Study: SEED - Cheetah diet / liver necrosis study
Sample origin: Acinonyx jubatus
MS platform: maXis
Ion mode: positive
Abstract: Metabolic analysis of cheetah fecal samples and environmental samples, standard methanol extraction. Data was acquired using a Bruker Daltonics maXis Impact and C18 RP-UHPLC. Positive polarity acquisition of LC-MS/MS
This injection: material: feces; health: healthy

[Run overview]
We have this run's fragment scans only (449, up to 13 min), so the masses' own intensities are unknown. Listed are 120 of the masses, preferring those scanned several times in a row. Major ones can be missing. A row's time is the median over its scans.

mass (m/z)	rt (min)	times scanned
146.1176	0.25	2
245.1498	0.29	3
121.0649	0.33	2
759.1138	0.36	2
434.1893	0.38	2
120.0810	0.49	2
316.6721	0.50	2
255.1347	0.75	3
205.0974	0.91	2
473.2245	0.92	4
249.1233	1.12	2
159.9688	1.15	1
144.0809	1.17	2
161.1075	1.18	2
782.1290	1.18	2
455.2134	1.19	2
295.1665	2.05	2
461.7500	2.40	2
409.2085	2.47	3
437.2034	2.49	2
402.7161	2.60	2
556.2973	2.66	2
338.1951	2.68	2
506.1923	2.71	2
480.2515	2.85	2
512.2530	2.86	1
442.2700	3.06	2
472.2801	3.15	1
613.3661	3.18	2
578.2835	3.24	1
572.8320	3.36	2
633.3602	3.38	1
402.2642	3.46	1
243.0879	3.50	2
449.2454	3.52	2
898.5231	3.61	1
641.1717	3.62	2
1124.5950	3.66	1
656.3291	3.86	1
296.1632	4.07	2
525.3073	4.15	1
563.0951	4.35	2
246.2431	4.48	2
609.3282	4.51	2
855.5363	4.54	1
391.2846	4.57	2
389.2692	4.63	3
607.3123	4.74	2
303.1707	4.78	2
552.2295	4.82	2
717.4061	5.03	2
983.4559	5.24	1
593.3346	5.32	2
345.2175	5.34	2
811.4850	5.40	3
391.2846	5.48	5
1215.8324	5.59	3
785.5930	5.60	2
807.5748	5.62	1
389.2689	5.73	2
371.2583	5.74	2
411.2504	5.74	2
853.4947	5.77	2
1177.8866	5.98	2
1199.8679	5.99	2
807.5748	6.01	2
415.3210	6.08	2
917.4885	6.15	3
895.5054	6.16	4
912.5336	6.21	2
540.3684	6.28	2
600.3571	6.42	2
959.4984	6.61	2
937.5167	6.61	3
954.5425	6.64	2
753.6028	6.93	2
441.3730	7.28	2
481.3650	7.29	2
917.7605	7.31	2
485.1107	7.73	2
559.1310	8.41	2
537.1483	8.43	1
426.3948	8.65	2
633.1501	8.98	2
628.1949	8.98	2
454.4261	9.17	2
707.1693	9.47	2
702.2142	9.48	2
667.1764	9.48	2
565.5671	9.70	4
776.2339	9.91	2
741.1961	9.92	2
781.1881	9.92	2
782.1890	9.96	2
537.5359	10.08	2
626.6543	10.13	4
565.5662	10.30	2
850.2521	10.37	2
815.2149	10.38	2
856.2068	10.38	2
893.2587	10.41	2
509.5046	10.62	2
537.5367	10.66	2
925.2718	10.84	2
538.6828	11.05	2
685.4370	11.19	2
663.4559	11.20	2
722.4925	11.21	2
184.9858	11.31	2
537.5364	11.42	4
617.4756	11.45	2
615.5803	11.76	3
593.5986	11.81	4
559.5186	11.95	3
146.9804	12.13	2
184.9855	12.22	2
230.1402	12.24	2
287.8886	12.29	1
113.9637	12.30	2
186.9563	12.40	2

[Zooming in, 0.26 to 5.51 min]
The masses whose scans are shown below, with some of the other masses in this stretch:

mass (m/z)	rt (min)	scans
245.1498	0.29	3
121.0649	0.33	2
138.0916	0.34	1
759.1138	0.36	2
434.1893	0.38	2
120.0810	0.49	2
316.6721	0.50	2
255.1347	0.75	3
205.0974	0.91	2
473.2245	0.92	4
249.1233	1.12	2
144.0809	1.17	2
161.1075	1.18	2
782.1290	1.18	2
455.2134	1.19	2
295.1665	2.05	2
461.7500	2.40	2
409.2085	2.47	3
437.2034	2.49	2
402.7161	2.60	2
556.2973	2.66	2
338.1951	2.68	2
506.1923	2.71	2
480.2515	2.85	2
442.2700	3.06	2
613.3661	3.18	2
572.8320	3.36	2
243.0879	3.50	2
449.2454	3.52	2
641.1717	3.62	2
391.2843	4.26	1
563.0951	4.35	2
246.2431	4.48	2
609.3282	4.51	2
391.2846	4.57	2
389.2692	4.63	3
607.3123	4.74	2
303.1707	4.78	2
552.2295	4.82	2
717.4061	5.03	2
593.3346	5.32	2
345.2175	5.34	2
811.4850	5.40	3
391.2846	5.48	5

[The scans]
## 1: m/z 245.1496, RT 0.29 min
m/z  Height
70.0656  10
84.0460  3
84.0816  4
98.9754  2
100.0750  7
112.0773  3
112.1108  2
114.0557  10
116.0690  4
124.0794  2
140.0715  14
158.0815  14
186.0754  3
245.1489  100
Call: Ion C11H21N2O4+, likely [M]+ of C11H21N2O4; structure open. Class: Carboxylic acids and derivatives.
Peaks: m/z 70.0656 C4H8N+ (C7H13NO4 lost); m/z 84.0816 C5H10N+ (C6H11NO4 lost); m/z 100.0750 C5H10NO+ (C6H11NO3 lost); m/z 114.0557 C5H8NO2+ (C6H13NO2 lost); m/z 140.0715 C7H10NO2+ (C4H11NO2 lost); m/z 158.0815 C7H12NO3+ (C4H9NO lost); m/z 186.0754 C8H12NO4+ (C3H9N lost); m/z 245.1489 C11H21N2O4+ precursor
Ranked candidates for C11H21N2O4 [M]+: C[N+](C)(C)C(CO)C(=O)N1CCCC1C(=O)O (in silico): 18%; not listed: 82%

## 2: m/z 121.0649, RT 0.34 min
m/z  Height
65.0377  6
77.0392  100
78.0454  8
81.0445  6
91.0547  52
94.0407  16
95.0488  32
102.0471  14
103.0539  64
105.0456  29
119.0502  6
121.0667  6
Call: Composition C8H9O+; not identified further.
Peaks: m/z 65.0377 C5H5+ (C3H4O lost); m/z 77.0392 C6H5+ (C2H4O lost); m/z 91.0547 C7H7+ (CH2O lost); m/z 94.0407 C6H6O+•; m/z 95.0488 C6H7O+ (C2H2 lost); m/z 102.0471 C8H6+•; m/z 103.0539 C8H7+ (H2O lost)

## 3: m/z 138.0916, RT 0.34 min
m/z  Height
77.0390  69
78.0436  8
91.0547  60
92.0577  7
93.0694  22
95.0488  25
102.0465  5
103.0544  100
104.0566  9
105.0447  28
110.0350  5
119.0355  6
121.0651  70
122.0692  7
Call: Putatively Tyramine (C8H11NO, [M+H]+): NCCc1ccc(O)cc1 The spectrum does not separate it from m-Tyramine (NCCc1cccc(O)c1).
Peaks: m/z 77.0390 C6H5+ (C2H7NO lost); m/z 91.0547 C7H7+ (CH5NO lost); m/z 93.0694 C7H9+ (CH3NO lost); m/z 95.0488 C6H7O+ (C2H5N lost); m/z 103.0544 C8H7+ (H2O + NH3 lost); m/z 121.0651 C8H9O+ (NH3 lost)

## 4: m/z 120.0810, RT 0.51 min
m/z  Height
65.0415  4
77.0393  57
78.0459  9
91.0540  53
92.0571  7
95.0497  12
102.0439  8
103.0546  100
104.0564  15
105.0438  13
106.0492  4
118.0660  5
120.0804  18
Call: Composition C8H10N+; not identified further.
Peaks: m/z 77.0393 C6H5+ (C2H5N lost); m/z 91.0540 C7H7+ (CH3N lost); m/z 103.0546 C8H7+ (NH3 lost); m/z 120.0804 C8H10N+ precursor

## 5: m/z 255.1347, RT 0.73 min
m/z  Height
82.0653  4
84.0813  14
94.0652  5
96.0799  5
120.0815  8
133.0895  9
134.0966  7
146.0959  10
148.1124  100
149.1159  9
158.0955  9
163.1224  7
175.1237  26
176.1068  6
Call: Ion C12H19N2O4+, likely [M+H]+ of C12H18N2O4; structure open.
Peaks: m/z 82.0653 C5H8N+ (C7H11NO4 lost); m/z 84.0813 C5H10N+ (C7H9NO4 lost); m/z 94.0652 C6H8N+ (C6H11NO4 lost); m/z 96.0799 C6H10N+ (C6H9NO4 lost); m/z 120.0815 C8H10N+ (C4H9NO4 lost); m/z 134.0966 C9H12N+ (C3H7NO4 lost); m/z 146.0959 C10H12N+ (C2H7NO4 lost); m/z 148.1124 C10H14N+ (C2H5NO4 lost); m/z 163.1224 C10H15N2+ (C2H4O4 lost); m/z 175.1237 C11H15N2+ (CH4O4 lost); m/z 176.1068 C11H14NO+ (CH5NO3 lost)

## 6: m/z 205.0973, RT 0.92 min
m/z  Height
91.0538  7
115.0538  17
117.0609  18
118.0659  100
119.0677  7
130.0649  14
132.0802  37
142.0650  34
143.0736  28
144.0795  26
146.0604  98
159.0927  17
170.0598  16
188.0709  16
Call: Neutral formula C11H12N2O2 ([M+H]+); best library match Tryptophan, SMILES NC(Cc1c[nH]c2ccccc12)C(=O)O. Regioisomers cannot be ruled out by MS2. Class: Organoheterocyclic compounds / Indoles and derivatives.
Peaks: m/z 91.0538 C7H7+ (C4H6N2O2 lost); m/z 115.0538 C9H7+ (C2H6N2O2 lost); m/z 118.0659 C8H8N+ (*c1c[nH]c2ccccc12); m/z 130.0649 C9H8N+ indolylmethyl (quinolinium); m/z 132.0802 C9H10N+ (*Cc1c[nH]c2ccccc12); m/z 142.0650 C10H8N+ (CH5NO2 lost); m/z 143.0736 C10H9N+•; m/z 146.0604 C9H8NO+ (C2H5NO lost); m/z 159.0927 C10H11N2+ tryptophan immonium; m/z 170.0598 C11H8NO+ (H2O + NH3 lost); m/z 188.0709 C11H10NO2+ (NH3 lost)

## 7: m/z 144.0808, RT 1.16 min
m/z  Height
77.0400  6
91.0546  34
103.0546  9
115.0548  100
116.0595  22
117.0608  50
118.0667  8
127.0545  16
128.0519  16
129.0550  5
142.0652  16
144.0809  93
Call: Composition C10H10N+; not identified further. Class: Indoles and derivatives.
Peaks: m/z 91.0546 C7H7+ (C3H3N lost); m/z 103.0546 C8H7+ (C2H3N lost); m/z 115.0548 C9H7+ (CH3N lost); m/z 127.0545 C10H7+ (NH3 lost); m/z 144.0809 C10H10N+ precursor

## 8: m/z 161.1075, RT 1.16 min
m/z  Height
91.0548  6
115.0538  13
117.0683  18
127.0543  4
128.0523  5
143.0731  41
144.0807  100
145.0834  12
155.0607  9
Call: Likely Tryptamine, NCCc1c[nH]c2ccccc12 (C10H12N2, [M+H]+). Class: Indoles and derivatives.
Peaks: m/z 91.0548 C7H7+ (C3H6N2 lost); m/z 115.0538 C9H7+ (CH6N2 lost); m/z 143.0731 C10H9N+•; m/z 144.0807 C10H10N+ (NH3 lost)
Ranked candidates for C10H12N2 [M+H]+: Tryptamine, NCCc1c[nH]c2ccccc12: 83%; not listed: 17%

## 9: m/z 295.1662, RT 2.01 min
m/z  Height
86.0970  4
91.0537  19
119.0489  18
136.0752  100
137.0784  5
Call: [M+H]+ of C15H22N2O4: H-Tyr-Leu-OH, CC(C)CC(NC(=O)C(N)Cc1ccc(O)cc1)C(=O)O, or an isomer much like it. Class: Carboxylic acids and derivatives.
Peaks: m/z 86.0970 C5H12N+; m/z 91.0537 C7H7+; m/z 119.0489 C8H7O+ (C7H16N2O3 lost); m/z 136.0752 C8H10NO+ (C7H13NO3 lost)
Ranked candidates for C15H22N2O4 [M+H]+: H-Tyr-Leu-OH, CC(C)CC(NC(=O)C(N)Cc1ccc(O)cc1)C(=O)O: 41%; H-Tyr-Ile-OH, CCC(C)C(NC(=O)C(N)Cc1ccc(O)cc1)C(=O)O: 9%; not listed: 50%

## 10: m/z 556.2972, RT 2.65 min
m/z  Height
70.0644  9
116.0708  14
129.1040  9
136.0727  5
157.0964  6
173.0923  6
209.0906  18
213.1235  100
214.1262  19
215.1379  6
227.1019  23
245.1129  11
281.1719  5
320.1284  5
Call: Ion C25H42N5O9+, likely [M+H]+ of C25H41N5O9; structure open.
Peaks: m/z 70.0644 C4H8N+; m/z 116.0708 C5H10NO2+; m/z 136.0727 C3H10N3O3+; m/z 173.0923 C7H13N2O3+; m/z 213.1235 C10H17N2O3+; m/z 227.1019 C8H13N5O3+•; m/z 245.1129 C10H17N2O5+; m/z 281.1719 C11H25N2O6+
Ranked candidates for C25H41N5O9 [M+H]+: CC(=O)NC(C(=O)NC(C(=O)NC(C(=O)N1CCCC1C(=O)N1CCCC1C(=O)O)C(C)C)C(C)O)C(C)O (in silico): 21%; not listed: 79%

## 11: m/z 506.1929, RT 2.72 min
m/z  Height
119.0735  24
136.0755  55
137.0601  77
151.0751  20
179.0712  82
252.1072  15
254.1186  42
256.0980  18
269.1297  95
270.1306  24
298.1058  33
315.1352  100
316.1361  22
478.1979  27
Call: Ion C27H28N3O7+, likely [M+H]+ of C27H27N3O7; structure open.
Peaks: m/z 119.0735 C8H9N+•; m/z 136.0755 C8H10NO+; m/z 137.0601 C8H9O2+; m/z 151.0751 C9H11O2+; m/z 179.0712 C10H11O3+; m/z 252.1072 C9H18NO7+; m/z 254.1186 C16H16NO2+; m/z 256.0980 C15H14NO3+; m/z 269.1297 C16H17N2O2+; m/z 298.1058 C14H18O7+•; m/z 315.1352 C17H19N2O4+ (C10H9NO3 lost); m/z 478.1979 C26H28N3O6+ (CO lost)
Ranked candidates for C27H27N3O7 [M+H]+: NC1Cc2ccc(O)c(c2)Oc2ccc(cc2)CC(C(=O)O)NC(=O)C(Cc2ccc(O)cc2)NC1=O (in silico): 10%; NC1Cc2ccc(cc2)Oc2cc(ccc2O)CC(C(=O)O)N=C(O)C(Cc2ccc(O)cc2)N=C1O (in silico): 3%; not listed: 87%

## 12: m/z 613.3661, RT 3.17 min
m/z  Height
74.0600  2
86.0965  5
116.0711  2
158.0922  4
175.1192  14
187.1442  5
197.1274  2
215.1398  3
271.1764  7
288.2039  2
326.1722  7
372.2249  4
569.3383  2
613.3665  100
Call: Ion C27H49N8O8+, likely [M+H]+ of C27H48N8O8; structure open. Class: Polypeptides.
Peaks: m/z 74.0600 C3H8NO+; m/z 86.0965 C5H12N+; m/z 116.0711 C5H10NO2+; m/z 158.0922 C6H12N3O2+; m/z 175.1192 C6H15N4O2+; m/z 187.1442 C9H19N2O2+; m/z 197.1274 C8H15N5O+•; m/z 215.1398 C10H19N2O3+; m/z 271.1764 C12H23N4O3+; m/z 288.2039 C12H26N5O3+; m/z 372.2249 C16H30N5O5+; m/z 613.3665 C27H49N8O8+ precursor

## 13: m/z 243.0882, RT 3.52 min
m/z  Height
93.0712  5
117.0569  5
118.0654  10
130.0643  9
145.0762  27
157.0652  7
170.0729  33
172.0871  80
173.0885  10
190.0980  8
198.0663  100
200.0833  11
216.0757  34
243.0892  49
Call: [M+H]+ of lumichrome (C12H10N4O2); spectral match. Oc1nc(O)c2nc3cc(C)c(C)cc3nc2n1. Class: Pteridines and derivatives.
Peaks: m/z 118.0654 C8H8N+ (C4H3N3O2 lost); m/z 130.0643 C9H8N+ (C3H3N3O2 lost); m/z 145.0762 C9H9N2+ (C3H2N2O2 lost); m/z 172.0871 C10H10N3+ (C2HNO2 lost); m/z 198.0663 C11H8N3O+ (CH3NO lost); m/z 243.0892 C12H11N4O2+ precursor

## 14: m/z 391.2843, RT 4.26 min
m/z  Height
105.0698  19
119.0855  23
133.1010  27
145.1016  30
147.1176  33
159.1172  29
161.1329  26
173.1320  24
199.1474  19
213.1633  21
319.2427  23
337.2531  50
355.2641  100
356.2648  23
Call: [M+H-H2O]+, C24H40O5, CC(CCC(=O)O)C1CCC2C3C(O)CC4CC(O)CCC4(C)C3CC(O)C12C, cholic acid [level 2] Alternative with the same formula: 3a,4b,7a-trihydroxy-5b-cholanoic acid (CC(CCC(=O)O)C1CCC2C3C(O)CC4C(O)C(O)CCC4(C)C3CCC12C). Class: Steroids and steroid derivatives.
Peaks: m/z 105.0698 C8H9+; m/z 119.0855 C9H11+; m/z 133.1010 C10H13+; m/z 145.1016 C11H13+; m/z 147.1176 C11H15+; m/z 159.1172 C12H15+; m/z 161.1329 C12H17+; m/z 173.1320 C13H17+; m/z 199.1474 C15H19+ (C9H20O4 lost); m/z 213.1633 C16H21+ (C8H18O4 lost); m/z 319.2427 C24H31+; m/z 337.2531 C24H33O+ (3 H2O lost); m/z 355.2641 C24H35O2+ (2 H2O lost)

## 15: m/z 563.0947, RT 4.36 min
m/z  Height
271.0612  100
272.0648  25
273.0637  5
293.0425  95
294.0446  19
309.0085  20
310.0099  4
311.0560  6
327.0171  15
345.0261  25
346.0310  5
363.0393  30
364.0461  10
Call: Composition C30H20NaO10+; not identified further. Class: Isoflavonoids.
Peaks: m/z 271.0612 C15H11O5+; m/z 293.0425 C15H10NaO5+; m/z 311.0560 C17H11O6+

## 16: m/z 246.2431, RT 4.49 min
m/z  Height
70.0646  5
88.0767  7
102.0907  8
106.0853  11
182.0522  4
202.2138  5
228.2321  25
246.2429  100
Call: Composition C14H32NO2+; not identified further.
Peaks: m/z 70.0646 C4H8N+; m/z 88.0767 C4H10NO+ (C10H22O lost); m/z 102.0907 C5H12NO+ (C9H20O lost); m/z 228.2321 C14H30NO+ (H2O lost); m/z 246.2429 C14H32NO2+ precursor
Ranked candidates: 2-[decyl(2-hydroxyethyl)amino]ethanol, CCCCCCCCCCN(CCO)CCO as [M+H]+: 43%; Myristic acid, CCCCCCCCCCCCCC(=O)O as [M+NH4]+: 12%; not listed: 45%

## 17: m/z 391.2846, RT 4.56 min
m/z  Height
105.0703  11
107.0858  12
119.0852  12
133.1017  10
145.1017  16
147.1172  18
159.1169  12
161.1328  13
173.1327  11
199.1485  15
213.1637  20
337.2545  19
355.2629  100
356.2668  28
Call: Neutral formula C24H40O5 ([M+H-H2O]+); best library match cholic acid, SMILES CC(CCC(=O)O)C1CCC2C3C(O)CC4CC(O)CCC4(C)C3CC(O)C12C. Ambiguous: 3a,4b,7a-trihydroxy-5b-cholanoic acid (CC(CCC(=O)O)C1CCC2C3C(O)CC4C(O)C(O)CCC4(C)C3CCC12C) fits too. Compound class: Steroids and steroid derivatives.
Peaks: m/z 105.0703 C8H9+; m/z 107.0858 C8H11+; m/z 119.0852 C9H11+; m/z 133.1017 C10H13+; m/z 145.1017 C11H13+; m/z 147.1172 C11H15+; m/z 159.1169 C12H15+; m/z 161.1328 C12H17+; m/z 173.1327 C13H17+; m/z 199.1485 C15H19+ (C9H20O4 lost); m/z 213.1637 C16H21+ (C8H18O4 lost); m/z 355.2629 C24H35O2+ (2 H2O lost)

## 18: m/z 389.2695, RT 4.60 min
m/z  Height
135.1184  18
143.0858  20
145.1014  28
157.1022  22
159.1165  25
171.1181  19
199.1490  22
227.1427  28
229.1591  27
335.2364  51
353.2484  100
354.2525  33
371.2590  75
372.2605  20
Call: Composition C24H37O4+; not identified further.
Peaks: m/z 143.0858 C11H11+; m/z 145.1014 C11H13+; m/z 157.1022 C12H13+; m/z 159.1165 C12H15+; m/z 199.1490 C15H19+ (C9H18O4 lost); m/z 227.1427 C16H19O+ (C8H18O3 lost); m/z 229.1591 C16H21O+ (C8H16O3 lost); m/z 335.2364 C24H31O+ (3 H2O lost); m/z 353.2484 C24H33O2+ (2 H2O lost); m/z 371.2590 C24H35O3+ (H2O lost)
Ranked candidates: 3beta-Hydroxy-11-oxo-5beta-chol-8-en-24-oic Acid, CC(CCC(=O)O)C1CCC2C3=C(C(=O)CC21C)C1(C)CCC(O)CC1CC3 as [M+H]+: 4%; 3,12-Diketocholanic acid, CC(CCC(=O)O)C1CCC2C3CCC4CC(=O)CCC4(C)C3CC(=O)C12C as [M+H]+: 4%; 3beta,7alpha,12alpha-Trihydroxychol-5-en-24-oic Acid, CC(CCC(=O)O)C1CCC2C3C(O)C=C4CC(O)CCC4(C)C3CC(O)C12C as [M+H-H2O]+: 3%; not listed: 89%

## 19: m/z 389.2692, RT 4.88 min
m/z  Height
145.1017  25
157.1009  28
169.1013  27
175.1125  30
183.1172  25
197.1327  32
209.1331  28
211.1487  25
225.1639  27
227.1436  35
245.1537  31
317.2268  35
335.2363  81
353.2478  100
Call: Composition C24H37O4+; not identified further. Class: Steroids and steroid derivatives.
Peaks: m/z 145.1017 C11H13+; m/z 157.1009 C12H13+; m/z 169.1013 C13H13+; m/z 175.1125 C12H15O+; m/z 183.1172 C14H15+; m/z 197.1327 C15H17+ (C9H20O4 lost); m/z 209.1331 C16H17+; m/z 211.1487 C16H19+ (C8H18O4 lost); m/z 225.1639 C17H21+ (C7H16O4 lost); m/z 227.1436 C16H19O+ (C8H18O3 lost); m/z 245.1537 C16H21O2+ (C8H16O2 lost); m/z 317.2268 C24H29+; m/z 335.2363 C24H31O+ (3 H2O lost); m/z 353.2478 C24H33O2+ (2 H2O lost)

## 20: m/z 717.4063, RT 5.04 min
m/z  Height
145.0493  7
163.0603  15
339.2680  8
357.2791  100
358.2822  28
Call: Composition C36H61O14+; not identified further. Class: Steroids and steroid derivatives.
Peaks: m/z 145.0493 C6H9O4+; m/z 163.0603 C6H11O5+; m/z 339.2680 C24H35O+; m/z 357.2791 C24H37O2+

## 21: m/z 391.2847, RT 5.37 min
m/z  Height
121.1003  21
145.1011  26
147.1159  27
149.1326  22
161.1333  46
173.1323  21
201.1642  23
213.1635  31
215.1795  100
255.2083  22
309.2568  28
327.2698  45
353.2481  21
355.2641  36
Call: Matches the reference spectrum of 12-Ketolithocholic acid. Formula C24H38O4, ion [M+H]+, structure CC(CCC(=O)O)C1CCC2C3CCC4CC(O)CCC4(C)C3CC(=O)C12C.
Peaks: m/z 145.1011 C11H13+; m/z 149.1326 C11H17+; m/z 161.1333 C12H17+; m/z 173.1323 C13H17+; m/z 201.1642 C15H21+ (C9H18O4 lost); m/z 213.1635 C16H21+ (C8H18O4 lost); m/z 215.1795 C16H23+ (C8H16O4 lost); m/z 355.2641 C24H35O2+ (2 H2O lost)

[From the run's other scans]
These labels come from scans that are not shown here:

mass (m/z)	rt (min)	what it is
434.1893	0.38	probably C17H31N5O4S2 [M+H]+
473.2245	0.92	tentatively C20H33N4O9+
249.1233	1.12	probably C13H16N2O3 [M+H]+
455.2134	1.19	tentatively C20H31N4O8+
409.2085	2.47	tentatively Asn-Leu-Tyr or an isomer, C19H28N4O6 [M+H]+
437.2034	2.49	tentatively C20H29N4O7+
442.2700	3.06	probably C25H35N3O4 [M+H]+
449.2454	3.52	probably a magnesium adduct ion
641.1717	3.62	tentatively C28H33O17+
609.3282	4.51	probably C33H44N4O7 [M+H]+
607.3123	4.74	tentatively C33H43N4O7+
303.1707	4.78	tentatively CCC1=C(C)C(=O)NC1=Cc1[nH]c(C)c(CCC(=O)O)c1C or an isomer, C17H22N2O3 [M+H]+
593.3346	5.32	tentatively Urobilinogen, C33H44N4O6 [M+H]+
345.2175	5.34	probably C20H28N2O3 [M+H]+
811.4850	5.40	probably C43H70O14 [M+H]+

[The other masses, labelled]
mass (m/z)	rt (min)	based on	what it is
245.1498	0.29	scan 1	probably C11H21N2O4 [M]+
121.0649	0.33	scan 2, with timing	probably [M+H-NH3]+ of the molecule that gives 138.0916 (putatively Tyramine or an isomer)
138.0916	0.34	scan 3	putatively Tyramine or an isomer, C8H11NO [M+H]+
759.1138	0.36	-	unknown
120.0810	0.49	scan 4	C8H10N+
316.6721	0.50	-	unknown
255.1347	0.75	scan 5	probably C12H18N2O4 [M+H]+
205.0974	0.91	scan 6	putatively Tryptophan, C11H12N2O2 [M+H]+
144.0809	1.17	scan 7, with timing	probably [M+H-NH3]+ of the molecule that gives 161.1075 (likely Tryptamine)
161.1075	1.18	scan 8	likely Tryptamine, C10H12N2 [M+H]+
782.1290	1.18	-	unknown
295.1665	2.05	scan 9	H-Tyr-Leu-OH or an isomer, C15H22N2O4 [M+H]+
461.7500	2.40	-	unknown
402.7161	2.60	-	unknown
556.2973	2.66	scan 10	probably C25H41N5O9 [M+H]+
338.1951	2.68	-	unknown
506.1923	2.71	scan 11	probably C27H27N3O7 [M+H]+
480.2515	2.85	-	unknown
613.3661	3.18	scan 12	probably C27H48N8O8 [M+H]+
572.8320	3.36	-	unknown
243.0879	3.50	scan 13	putatively lumichrome, C12H10N4O2 [M+H]+
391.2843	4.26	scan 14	putatively cholic acid or an isomer, C24H40O5 [M+H-H2O]+
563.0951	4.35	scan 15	C30H20NaO10+
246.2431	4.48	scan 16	C14H32NO2+
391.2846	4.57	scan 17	putatively cholic acid or an isomer, C24H40O5 [M+H-H2O]+
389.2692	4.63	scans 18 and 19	C24H37O4+
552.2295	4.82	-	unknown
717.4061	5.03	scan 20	C36H61O14+
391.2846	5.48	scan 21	putatively 12-Ketolithocholic acid, C24H38O4 [M+H]+

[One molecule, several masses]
- At 0.34 min, 2 masses probably come from one molecule, putatively Tyramine or an isomer (C8H11NO): 138.0916 [M+H]+ and 121.0649 [M+H-NH3]+.
- At 1.18 min, 2 masses probably come from one molecule, likely Tryptamine (C10H12N2): 161.1075 [M+H]+ and 144.0809 [M+H-NH3]+.